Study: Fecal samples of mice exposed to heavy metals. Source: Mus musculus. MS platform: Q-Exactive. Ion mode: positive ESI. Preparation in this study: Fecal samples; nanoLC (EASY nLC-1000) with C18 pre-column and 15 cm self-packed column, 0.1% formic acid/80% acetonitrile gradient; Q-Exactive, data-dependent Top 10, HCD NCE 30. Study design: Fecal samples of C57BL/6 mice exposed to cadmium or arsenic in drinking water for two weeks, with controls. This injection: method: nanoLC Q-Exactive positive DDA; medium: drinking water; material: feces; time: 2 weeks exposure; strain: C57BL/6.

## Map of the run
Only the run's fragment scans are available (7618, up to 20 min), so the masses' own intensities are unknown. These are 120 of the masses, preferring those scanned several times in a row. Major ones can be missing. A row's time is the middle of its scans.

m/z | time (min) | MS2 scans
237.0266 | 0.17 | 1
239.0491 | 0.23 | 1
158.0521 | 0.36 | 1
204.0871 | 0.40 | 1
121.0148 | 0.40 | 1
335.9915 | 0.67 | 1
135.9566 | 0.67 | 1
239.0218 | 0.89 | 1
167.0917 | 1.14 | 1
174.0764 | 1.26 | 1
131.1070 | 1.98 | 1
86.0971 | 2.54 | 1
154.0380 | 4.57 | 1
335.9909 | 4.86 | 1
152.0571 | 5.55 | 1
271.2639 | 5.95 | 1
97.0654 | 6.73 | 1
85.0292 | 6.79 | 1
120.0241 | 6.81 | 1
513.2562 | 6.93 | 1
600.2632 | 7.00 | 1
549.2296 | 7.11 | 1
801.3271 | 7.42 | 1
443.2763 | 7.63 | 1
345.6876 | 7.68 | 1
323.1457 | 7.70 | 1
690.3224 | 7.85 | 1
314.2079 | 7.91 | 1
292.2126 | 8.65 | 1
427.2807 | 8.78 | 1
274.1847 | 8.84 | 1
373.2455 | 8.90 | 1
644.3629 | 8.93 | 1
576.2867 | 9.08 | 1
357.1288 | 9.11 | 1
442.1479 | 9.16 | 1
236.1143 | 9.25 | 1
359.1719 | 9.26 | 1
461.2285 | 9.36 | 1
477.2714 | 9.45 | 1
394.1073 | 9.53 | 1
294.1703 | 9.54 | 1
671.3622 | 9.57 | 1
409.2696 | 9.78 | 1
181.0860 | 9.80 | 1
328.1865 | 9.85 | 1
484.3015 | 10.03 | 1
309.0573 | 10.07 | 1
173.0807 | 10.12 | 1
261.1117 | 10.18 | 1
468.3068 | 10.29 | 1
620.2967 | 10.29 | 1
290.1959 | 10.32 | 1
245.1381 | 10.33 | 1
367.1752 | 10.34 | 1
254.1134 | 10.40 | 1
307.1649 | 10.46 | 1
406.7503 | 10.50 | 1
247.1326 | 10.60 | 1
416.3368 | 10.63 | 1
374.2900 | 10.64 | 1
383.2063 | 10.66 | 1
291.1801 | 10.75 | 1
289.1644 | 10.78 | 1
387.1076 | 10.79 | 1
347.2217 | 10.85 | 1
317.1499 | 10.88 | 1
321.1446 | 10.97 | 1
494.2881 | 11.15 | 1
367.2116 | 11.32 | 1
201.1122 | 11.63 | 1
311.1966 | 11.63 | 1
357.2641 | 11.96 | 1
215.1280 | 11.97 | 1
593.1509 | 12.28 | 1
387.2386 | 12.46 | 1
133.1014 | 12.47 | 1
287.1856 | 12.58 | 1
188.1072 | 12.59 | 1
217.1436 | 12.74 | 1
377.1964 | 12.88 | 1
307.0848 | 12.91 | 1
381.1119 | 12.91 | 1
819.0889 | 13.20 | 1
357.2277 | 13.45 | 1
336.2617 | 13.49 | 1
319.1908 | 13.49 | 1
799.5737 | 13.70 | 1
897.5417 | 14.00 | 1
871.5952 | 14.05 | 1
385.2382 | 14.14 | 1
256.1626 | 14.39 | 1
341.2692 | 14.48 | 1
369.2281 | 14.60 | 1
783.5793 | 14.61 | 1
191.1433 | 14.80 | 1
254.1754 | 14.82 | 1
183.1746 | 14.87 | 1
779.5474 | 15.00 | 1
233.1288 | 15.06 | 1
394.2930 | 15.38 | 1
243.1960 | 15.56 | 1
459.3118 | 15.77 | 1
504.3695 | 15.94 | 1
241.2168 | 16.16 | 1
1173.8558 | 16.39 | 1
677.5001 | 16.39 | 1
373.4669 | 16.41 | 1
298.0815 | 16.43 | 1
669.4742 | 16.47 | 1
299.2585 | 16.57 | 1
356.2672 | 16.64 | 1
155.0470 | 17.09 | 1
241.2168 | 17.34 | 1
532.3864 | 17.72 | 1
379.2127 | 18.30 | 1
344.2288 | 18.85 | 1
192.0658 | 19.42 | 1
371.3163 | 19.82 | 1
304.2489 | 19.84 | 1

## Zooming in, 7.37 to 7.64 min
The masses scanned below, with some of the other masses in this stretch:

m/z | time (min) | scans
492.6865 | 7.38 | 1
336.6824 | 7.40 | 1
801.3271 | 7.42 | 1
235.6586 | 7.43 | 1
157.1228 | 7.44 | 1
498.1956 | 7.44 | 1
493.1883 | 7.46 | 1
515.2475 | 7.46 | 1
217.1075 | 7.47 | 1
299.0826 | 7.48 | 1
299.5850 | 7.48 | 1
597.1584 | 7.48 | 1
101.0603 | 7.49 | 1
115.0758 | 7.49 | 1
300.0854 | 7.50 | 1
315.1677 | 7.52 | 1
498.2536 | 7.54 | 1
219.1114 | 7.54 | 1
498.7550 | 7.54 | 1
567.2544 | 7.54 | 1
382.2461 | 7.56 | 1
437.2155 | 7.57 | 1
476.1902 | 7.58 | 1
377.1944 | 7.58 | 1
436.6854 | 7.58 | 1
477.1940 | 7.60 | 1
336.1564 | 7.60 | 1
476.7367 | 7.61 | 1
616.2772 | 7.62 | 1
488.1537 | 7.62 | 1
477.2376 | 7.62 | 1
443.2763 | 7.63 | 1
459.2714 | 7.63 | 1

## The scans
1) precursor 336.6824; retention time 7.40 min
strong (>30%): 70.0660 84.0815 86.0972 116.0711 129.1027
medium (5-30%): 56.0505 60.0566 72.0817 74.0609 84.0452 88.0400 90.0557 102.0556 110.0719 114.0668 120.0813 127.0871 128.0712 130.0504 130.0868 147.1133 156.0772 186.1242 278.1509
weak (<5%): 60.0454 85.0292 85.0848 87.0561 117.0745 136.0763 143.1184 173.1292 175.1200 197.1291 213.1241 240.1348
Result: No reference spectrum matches. No formula scored well. By mass alone: 130.0868 C6H12NO2+, 130.0504 C5H8NO3+, 128.0712 C6H10NO2+, 127.0871 C6H11N2O+, 120.0813 C8H10N+, 116.0711 C5H10NO2+, 114.0668 C4H8N3O+, 110.0719 C5H8N3+, 102.0556 C4H8NO2+, 90.0557 C3H8NO2+, 88.0400 C3H6NO2+, 86.0972 C5H12N+, 84.0815 C5H10N+, 84.0452 C4H6NO+, 74.0609 C3H8NO+, 72.0817 C4H10N+, 70.0660 C4H8N+, 56.0505 C3H6N+. Commonly read as 110.0719 (histidine immonium), 86.0972 (leucine or isoleucine immonium), 84.0815 (lysine or pipecolate immonium), though other structures fit.

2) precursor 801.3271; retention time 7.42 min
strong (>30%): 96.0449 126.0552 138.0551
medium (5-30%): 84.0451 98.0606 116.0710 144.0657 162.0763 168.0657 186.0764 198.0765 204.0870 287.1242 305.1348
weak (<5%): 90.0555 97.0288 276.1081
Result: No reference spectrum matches. No formula scored well. By mass alone: 144.0657 C6H10NO3+, 116.0710 C5H10NO2+, 98.0606 C5H8NO+, 96.0449 C5H6NO+, 84.0451 C4H6NO+. Commonly read as 84.0451 (glutamate or glutamine fragment), though other structures fit.

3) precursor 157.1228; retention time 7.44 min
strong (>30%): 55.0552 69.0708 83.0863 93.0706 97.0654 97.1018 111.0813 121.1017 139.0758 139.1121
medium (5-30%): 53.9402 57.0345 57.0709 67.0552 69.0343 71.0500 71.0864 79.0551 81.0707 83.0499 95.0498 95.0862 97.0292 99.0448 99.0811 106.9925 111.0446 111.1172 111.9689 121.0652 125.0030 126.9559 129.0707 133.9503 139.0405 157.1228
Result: Ion C9H17O2+, likely [M+H]+ of C9H16O2; structure open.
Assigned peaks: 157.1228 C9H17O2+ (precursor); 139.1121 C9H15O+; 121.1017 C9H13+; 111.1172 C8H15+; 111.0813 C7H11O+; 99.0811 C6H11O+; 99.0448 C5H7O2+; 97.1018 C7H13+; 97.0654 C6H9O+; 95.0862 C7H11+; 95.0498 C6H7O+; 93.0706 C7H9+; 83.0863 C6H11+; 83.0499 C5H7O+; 81.0707 C6H9+; 79.0551 C6H7+; 71.0864 C5H11+; 71.0500 C4H7O+; 69.0708 C5H9+; 69.0343 C4H5O+; 67.0552 C5H7+; 57.0709 C4H9+; 57.0345 C3H5O+; 55.0552 C4H7+

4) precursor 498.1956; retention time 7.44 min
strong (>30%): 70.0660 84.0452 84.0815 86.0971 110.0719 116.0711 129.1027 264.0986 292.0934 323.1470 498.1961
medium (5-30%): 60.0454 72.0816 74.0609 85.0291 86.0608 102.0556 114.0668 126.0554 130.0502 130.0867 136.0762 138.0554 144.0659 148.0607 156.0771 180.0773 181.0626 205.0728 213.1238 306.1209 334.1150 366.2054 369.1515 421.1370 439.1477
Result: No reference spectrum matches. No formula scored well. By mass alone: 156.0771 C6H10N3O2+, 144.0659 C6H10NO3+, 130.0502 C5H8NO3+, 116.0711 C5H10NO2+, 114.0668 C4H8N3O+, 110.0719 C5H8N3+, 102.0556 C4H8NO2+, 86.0971 C5H12N+, 86.0608 C4H8NO+, 85.0291 C4H5O2+, 84.0815 C5H10N+, 84.0452 C4H6NO+, 74.0609 C3H8NO+, 72.0816 C4H10N+, 70.0660 C4H8N+, 60.0454 C2H6NO+. Commonly read as 110.0719 (histidine immonium), 86.0971 (leucine or isoleucine immonium), 84.0815 (lysine or pipecolate immonium), though other structures fit.

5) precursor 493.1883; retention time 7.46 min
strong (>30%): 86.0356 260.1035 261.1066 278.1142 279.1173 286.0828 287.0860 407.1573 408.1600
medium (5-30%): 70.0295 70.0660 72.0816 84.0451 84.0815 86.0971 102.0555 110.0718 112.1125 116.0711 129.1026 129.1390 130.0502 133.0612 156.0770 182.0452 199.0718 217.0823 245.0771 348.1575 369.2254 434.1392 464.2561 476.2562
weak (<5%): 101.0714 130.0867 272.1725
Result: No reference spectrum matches. No formula scored well. By mass alone: 156.0770 C6H10N3O2+, 130.0502 C5H8NO3+, 129.1390 C7H17N2+, 116.0711 C5H10NO2+, 112.1125 C7H14N+, 110.0718 C5H8N3+, 102.0555 C4H8NO2+, 86.0971 C5H12N+, 84.0815 C5H10N+, 84.0451 C4H6NO+, 72.0816 C4H10N+, 70.0660 C4H8N+, 70.0295 C3H4NO+. Commonly read as 84.0815 (lysine or pipecolate immonium), 84.0451 (glutamate or glutamine fragment), 70.0660 (proline immonium), though other structures fit.

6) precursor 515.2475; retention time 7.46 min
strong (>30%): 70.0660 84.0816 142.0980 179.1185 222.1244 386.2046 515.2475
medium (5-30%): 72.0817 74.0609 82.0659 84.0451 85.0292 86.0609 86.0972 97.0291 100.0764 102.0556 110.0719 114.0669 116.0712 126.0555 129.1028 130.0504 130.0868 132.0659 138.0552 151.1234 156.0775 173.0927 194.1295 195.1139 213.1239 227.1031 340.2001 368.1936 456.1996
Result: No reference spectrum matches. No formula scored well. Neutral losses: C5H7NO3 to 386.2046. By mass alone: 173.0927 C7H13N2O3+, 156.0775 C6H10N3O2+, 151.1234 C9H15N2+, 142.0980 C6H12N3O+, 132.0659 C5H10NO3+, 130.0868 C6H12NO2+, 130.0504 C5H8NO3+, 129.1028 C6H13N2O+, 126.0555 C6H8NO2+, 116.0712 C5H10NO2+, 110.0719 C5H8N3+, 102.0556 C4H8NO2+, 100.0764 C5H10NO+, 97.0291 C5H5O2+, 86.0972 C5H12N+, 86.0609 C4H8NO+, 85.0292 C4H5O2+, 84.0816 C5H10N+, 84.0451 C4H6NO+, 82.0659 C5H8N+, 74.0609 C3H8NO+, 72.0817 C4H10N+, 70.0660 C4H8N+. Commonly read as 110.0719 (histidine immonium), 86.0972 (leucine or isoleucine immonium), 84.0816 (lysine or pipecolate immonium), though other structures fit.

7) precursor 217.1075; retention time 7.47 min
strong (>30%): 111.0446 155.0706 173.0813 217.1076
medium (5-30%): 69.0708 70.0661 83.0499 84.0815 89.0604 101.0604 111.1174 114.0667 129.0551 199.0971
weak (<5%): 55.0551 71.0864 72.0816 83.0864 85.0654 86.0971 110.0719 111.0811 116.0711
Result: Ion C10H17O5+; neutral C10H16O5, RDBE 3; structure open.
Assigned peaks: 217.1076 C10H17O5+ (precursor); 199.0971 C10H15O4+; 173.0813 C8H13O4+; 155.0706 C8H11O3+; 129.0551 C6H9O3+; 111.1174 C8H15+; 111.0446 C6H7O2+; 101.0604 C5H9O2+; 89.0604 C4H9O2+; 83.0499 C5H7O+; 69.0708 C5H9+

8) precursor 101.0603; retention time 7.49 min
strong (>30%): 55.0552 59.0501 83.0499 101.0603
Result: The ion is C5H9O2+. Likely class: Lactones. May be an in-source fragment.
Assigned peaks: 101.0603 C5H9O2+ (precursor); 83.0499 C5H7O+; 59.0501 C3H7O+; 55.0552 C4H7+

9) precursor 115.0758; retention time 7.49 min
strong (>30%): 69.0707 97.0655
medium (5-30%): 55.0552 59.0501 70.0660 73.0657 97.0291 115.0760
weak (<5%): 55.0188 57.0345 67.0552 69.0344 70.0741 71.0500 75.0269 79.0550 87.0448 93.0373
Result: Ion C6H11O2+, likely [M+H]+ of C6H10O2; structure open. Likely class: Lactones.
Assigned peaks: 115.0760 C6H11O2+ (precursor); 97.0655 C6H9O+; 79.0550 C6H7+; 73.0657 C4H9O+; 69.0707 C5H9+; 59.0501 C3H7O+; 55.0552 C4H7+

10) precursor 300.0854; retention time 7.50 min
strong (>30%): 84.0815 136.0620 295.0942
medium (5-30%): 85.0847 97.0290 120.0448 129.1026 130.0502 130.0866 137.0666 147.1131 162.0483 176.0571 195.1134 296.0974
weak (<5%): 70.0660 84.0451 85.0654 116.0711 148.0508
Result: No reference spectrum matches. No formula scored well. By mass alone: 147.1131 C6H15N2O2+, 130.0502 C5H8NO3+, 97.0290 C5H5O2+, 84.0815 C5H10N+. Commonly read as 84.0815 (lysine or pipecolate immonium), though other structures fit.

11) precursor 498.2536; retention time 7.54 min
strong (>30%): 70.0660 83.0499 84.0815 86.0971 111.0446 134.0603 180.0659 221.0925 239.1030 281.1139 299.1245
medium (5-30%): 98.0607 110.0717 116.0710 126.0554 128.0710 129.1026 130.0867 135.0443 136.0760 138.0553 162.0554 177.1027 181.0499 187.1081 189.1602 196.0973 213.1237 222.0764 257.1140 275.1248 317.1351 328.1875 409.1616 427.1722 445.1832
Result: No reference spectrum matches. No formula scored well. By mass alone: 116.0710 C5H10NO2+, 111.0446 C6H7O2+, 110.0717 C5H8N3+, 98.0607 C5H8NO+, 86.0971 C5H12N+, 84.0815 C5H10N+, 83.0499 C5H7O+, 70.0660 C4H8N+. Commonly read as 110.0717 (histidine immonium), 86.0971 (leucine or isoleucine immonium), 84.0815 (lysine or pipecolate immonium), though other structures fit.

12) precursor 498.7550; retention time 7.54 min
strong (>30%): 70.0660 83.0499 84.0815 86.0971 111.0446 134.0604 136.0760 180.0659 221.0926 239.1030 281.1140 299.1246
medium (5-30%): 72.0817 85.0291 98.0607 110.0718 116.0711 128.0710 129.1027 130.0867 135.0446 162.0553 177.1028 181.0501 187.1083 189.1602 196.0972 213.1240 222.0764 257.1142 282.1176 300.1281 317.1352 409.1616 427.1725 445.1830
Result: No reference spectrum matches. No formula scored well. By mass alone: 116.0711 C5H10NO2+, 111.0446 C6H7O2+, 110.0718 C5H8N3+, 98.0607 C5H8NO+, 86.0971 C5H12N+, 85.0291 C4H5O2+, 84.0815 C5H10N+, 83.0499 C5H7O+, 72.0817 C4H10N+, 70.0660 C4H8N+. Commonly read as 110.0718 (histidine immonium), 86.0971 (leucine or isoleucine immonium), 84.0815 (lysine or pipecolate immonium), though other structures fit.

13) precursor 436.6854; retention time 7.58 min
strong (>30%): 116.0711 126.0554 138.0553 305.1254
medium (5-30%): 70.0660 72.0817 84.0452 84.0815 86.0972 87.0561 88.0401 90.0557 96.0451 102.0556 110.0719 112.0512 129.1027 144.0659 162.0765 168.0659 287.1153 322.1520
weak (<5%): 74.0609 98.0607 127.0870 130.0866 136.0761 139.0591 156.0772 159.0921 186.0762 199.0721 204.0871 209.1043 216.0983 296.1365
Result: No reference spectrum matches. No formula scored well. By mass alone: 144.0659 C6H10NO3+, 116.0711 C5H10NO2+, 112.0512 C4H6N3O+, 110.0719 C5H8N3+, 102.0556 C4H8NO2+, 96.0451 C5H6NO+, 90.0557 C3H8NO2+, 88.0401 C3H6NO2+, 87.0561 C3H7N2O+, 86.0972 C5H12N+, 84.0815 C5H10N+, 84.0452 C4H6NO+, 72.0817 C4H10N+, 70.0660 C4H8N+. Commonly read as 110.0719 (histidine immonium), 84.0815 (lysine or pipecolate immonium), 84.0452 (glutamate or glutamine fragment), though other structures fit.

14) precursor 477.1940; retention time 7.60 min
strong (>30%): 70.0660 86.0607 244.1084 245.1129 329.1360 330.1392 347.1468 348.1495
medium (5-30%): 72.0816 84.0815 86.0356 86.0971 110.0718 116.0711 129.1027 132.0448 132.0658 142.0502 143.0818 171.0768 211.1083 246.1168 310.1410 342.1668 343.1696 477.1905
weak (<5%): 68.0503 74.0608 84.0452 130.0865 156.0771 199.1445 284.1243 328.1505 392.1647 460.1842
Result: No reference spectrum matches. Tentative formulas, best first: C17H29N6O10+ 0.08. By mass alone: 171.0768 C7H11N2O3+, 143.0818 C6H11N2O2+, 142.0502 C6H8NO3+, 132.0658 C5H10NO3+, 116.0711 C5H10NO2+, 110.0718 C5H8N3+, 86.0971 C5H12N+, 86.0607 C4H8NO+, 84.0815 C5H10N+, 72.0816 C4H10N+, 70.0660 C4H8N+. Commonly read as 70.0660 (proline immonium), though other structures fit.

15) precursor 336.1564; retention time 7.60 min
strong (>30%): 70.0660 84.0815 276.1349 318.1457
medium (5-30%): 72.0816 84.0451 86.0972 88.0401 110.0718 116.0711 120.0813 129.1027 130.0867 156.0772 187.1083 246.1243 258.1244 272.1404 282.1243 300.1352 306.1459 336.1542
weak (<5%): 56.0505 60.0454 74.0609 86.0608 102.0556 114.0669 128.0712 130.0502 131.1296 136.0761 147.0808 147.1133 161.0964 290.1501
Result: Formula C16H21N3O5 ([M+H]+), rings plus double bonds: 8. No structure assigned.
Assigned peaks: 336.1542 C16H22N3O5+ (precursor); 318.1457 C16H20N3O4+; 306.1459 C15H20N3O4+; 300.1352 C16H18N3O3+; 282.1243 C16H16N3O2+; 276.1349 C14H18N3O3+; 272.1404 C15H18N3O2+; 258.1244 C14H16N3O2+; 246.1243 C13H16N3O2+; 187.1083 C8H15N2O3+; 156.0772 C6H10N3O2+; 147.1133 C6H15N2O2+; 130.0867 C6H12NO2+; 130.0502 C5H8NO3+; 129.1027 C6H13N2O+; 120.0813 C8H10N+; 116.0711 C5H10NO2+; 114.0669 C4H8N3O+; 110.0718 C5H8N3+; 102.0556 C4H8NO2+; 88.0401 C3H6NO2+; 86.0972 C5H12N+; 84.0815 C5H10N+; 84.0451 C4H6NO+; 74.0609 C3H8NO+; 72.0816 C4H10N+; 70.0660 C4H8N+

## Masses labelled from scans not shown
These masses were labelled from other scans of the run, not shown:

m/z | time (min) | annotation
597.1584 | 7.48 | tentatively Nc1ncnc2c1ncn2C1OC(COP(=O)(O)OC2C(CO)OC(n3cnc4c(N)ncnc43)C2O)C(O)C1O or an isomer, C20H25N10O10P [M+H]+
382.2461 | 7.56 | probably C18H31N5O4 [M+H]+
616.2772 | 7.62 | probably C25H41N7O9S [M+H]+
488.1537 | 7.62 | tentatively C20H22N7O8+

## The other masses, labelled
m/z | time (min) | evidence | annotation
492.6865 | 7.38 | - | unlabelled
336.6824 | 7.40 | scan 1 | unlabelled
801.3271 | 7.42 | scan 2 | unlabelled
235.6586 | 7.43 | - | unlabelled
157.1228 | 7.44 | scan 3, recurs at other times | probably C9H16O2 [M+H]+ (perhaps background, or a peak's tail)
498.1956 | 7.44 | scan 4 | unlabelled
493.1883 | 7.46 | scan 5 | unlabelled
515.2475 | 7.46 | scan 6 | unlabelled
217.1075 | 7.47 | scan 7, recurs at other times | C10H17O5+ (perhaps background, or a peak's tail)
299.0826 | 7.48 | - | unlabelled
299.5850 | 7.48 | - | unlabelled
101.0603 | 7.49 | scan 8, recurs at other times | C5H9O2+ (perhaps background, or a peak's tail)
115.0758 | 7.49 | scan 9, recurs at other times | probably C6H10O2 [M+H]+ (perhaps background, or a peak's tail)
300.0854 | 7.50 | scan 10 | unlabelled
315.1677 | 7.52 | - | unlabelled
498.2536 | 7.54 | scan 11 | unlabelled
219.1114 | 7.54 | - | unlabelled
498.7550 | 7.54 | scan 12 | unlabelled
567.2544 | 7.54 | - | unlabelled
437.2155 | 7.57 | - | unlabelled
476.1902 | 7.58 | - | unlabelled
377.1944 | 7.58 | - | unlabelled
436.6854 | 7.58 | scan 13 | unlabelled
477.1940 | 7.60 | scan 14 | unlabelled
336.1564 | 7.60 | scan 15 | probably C16H21N3O5 [M+H]+
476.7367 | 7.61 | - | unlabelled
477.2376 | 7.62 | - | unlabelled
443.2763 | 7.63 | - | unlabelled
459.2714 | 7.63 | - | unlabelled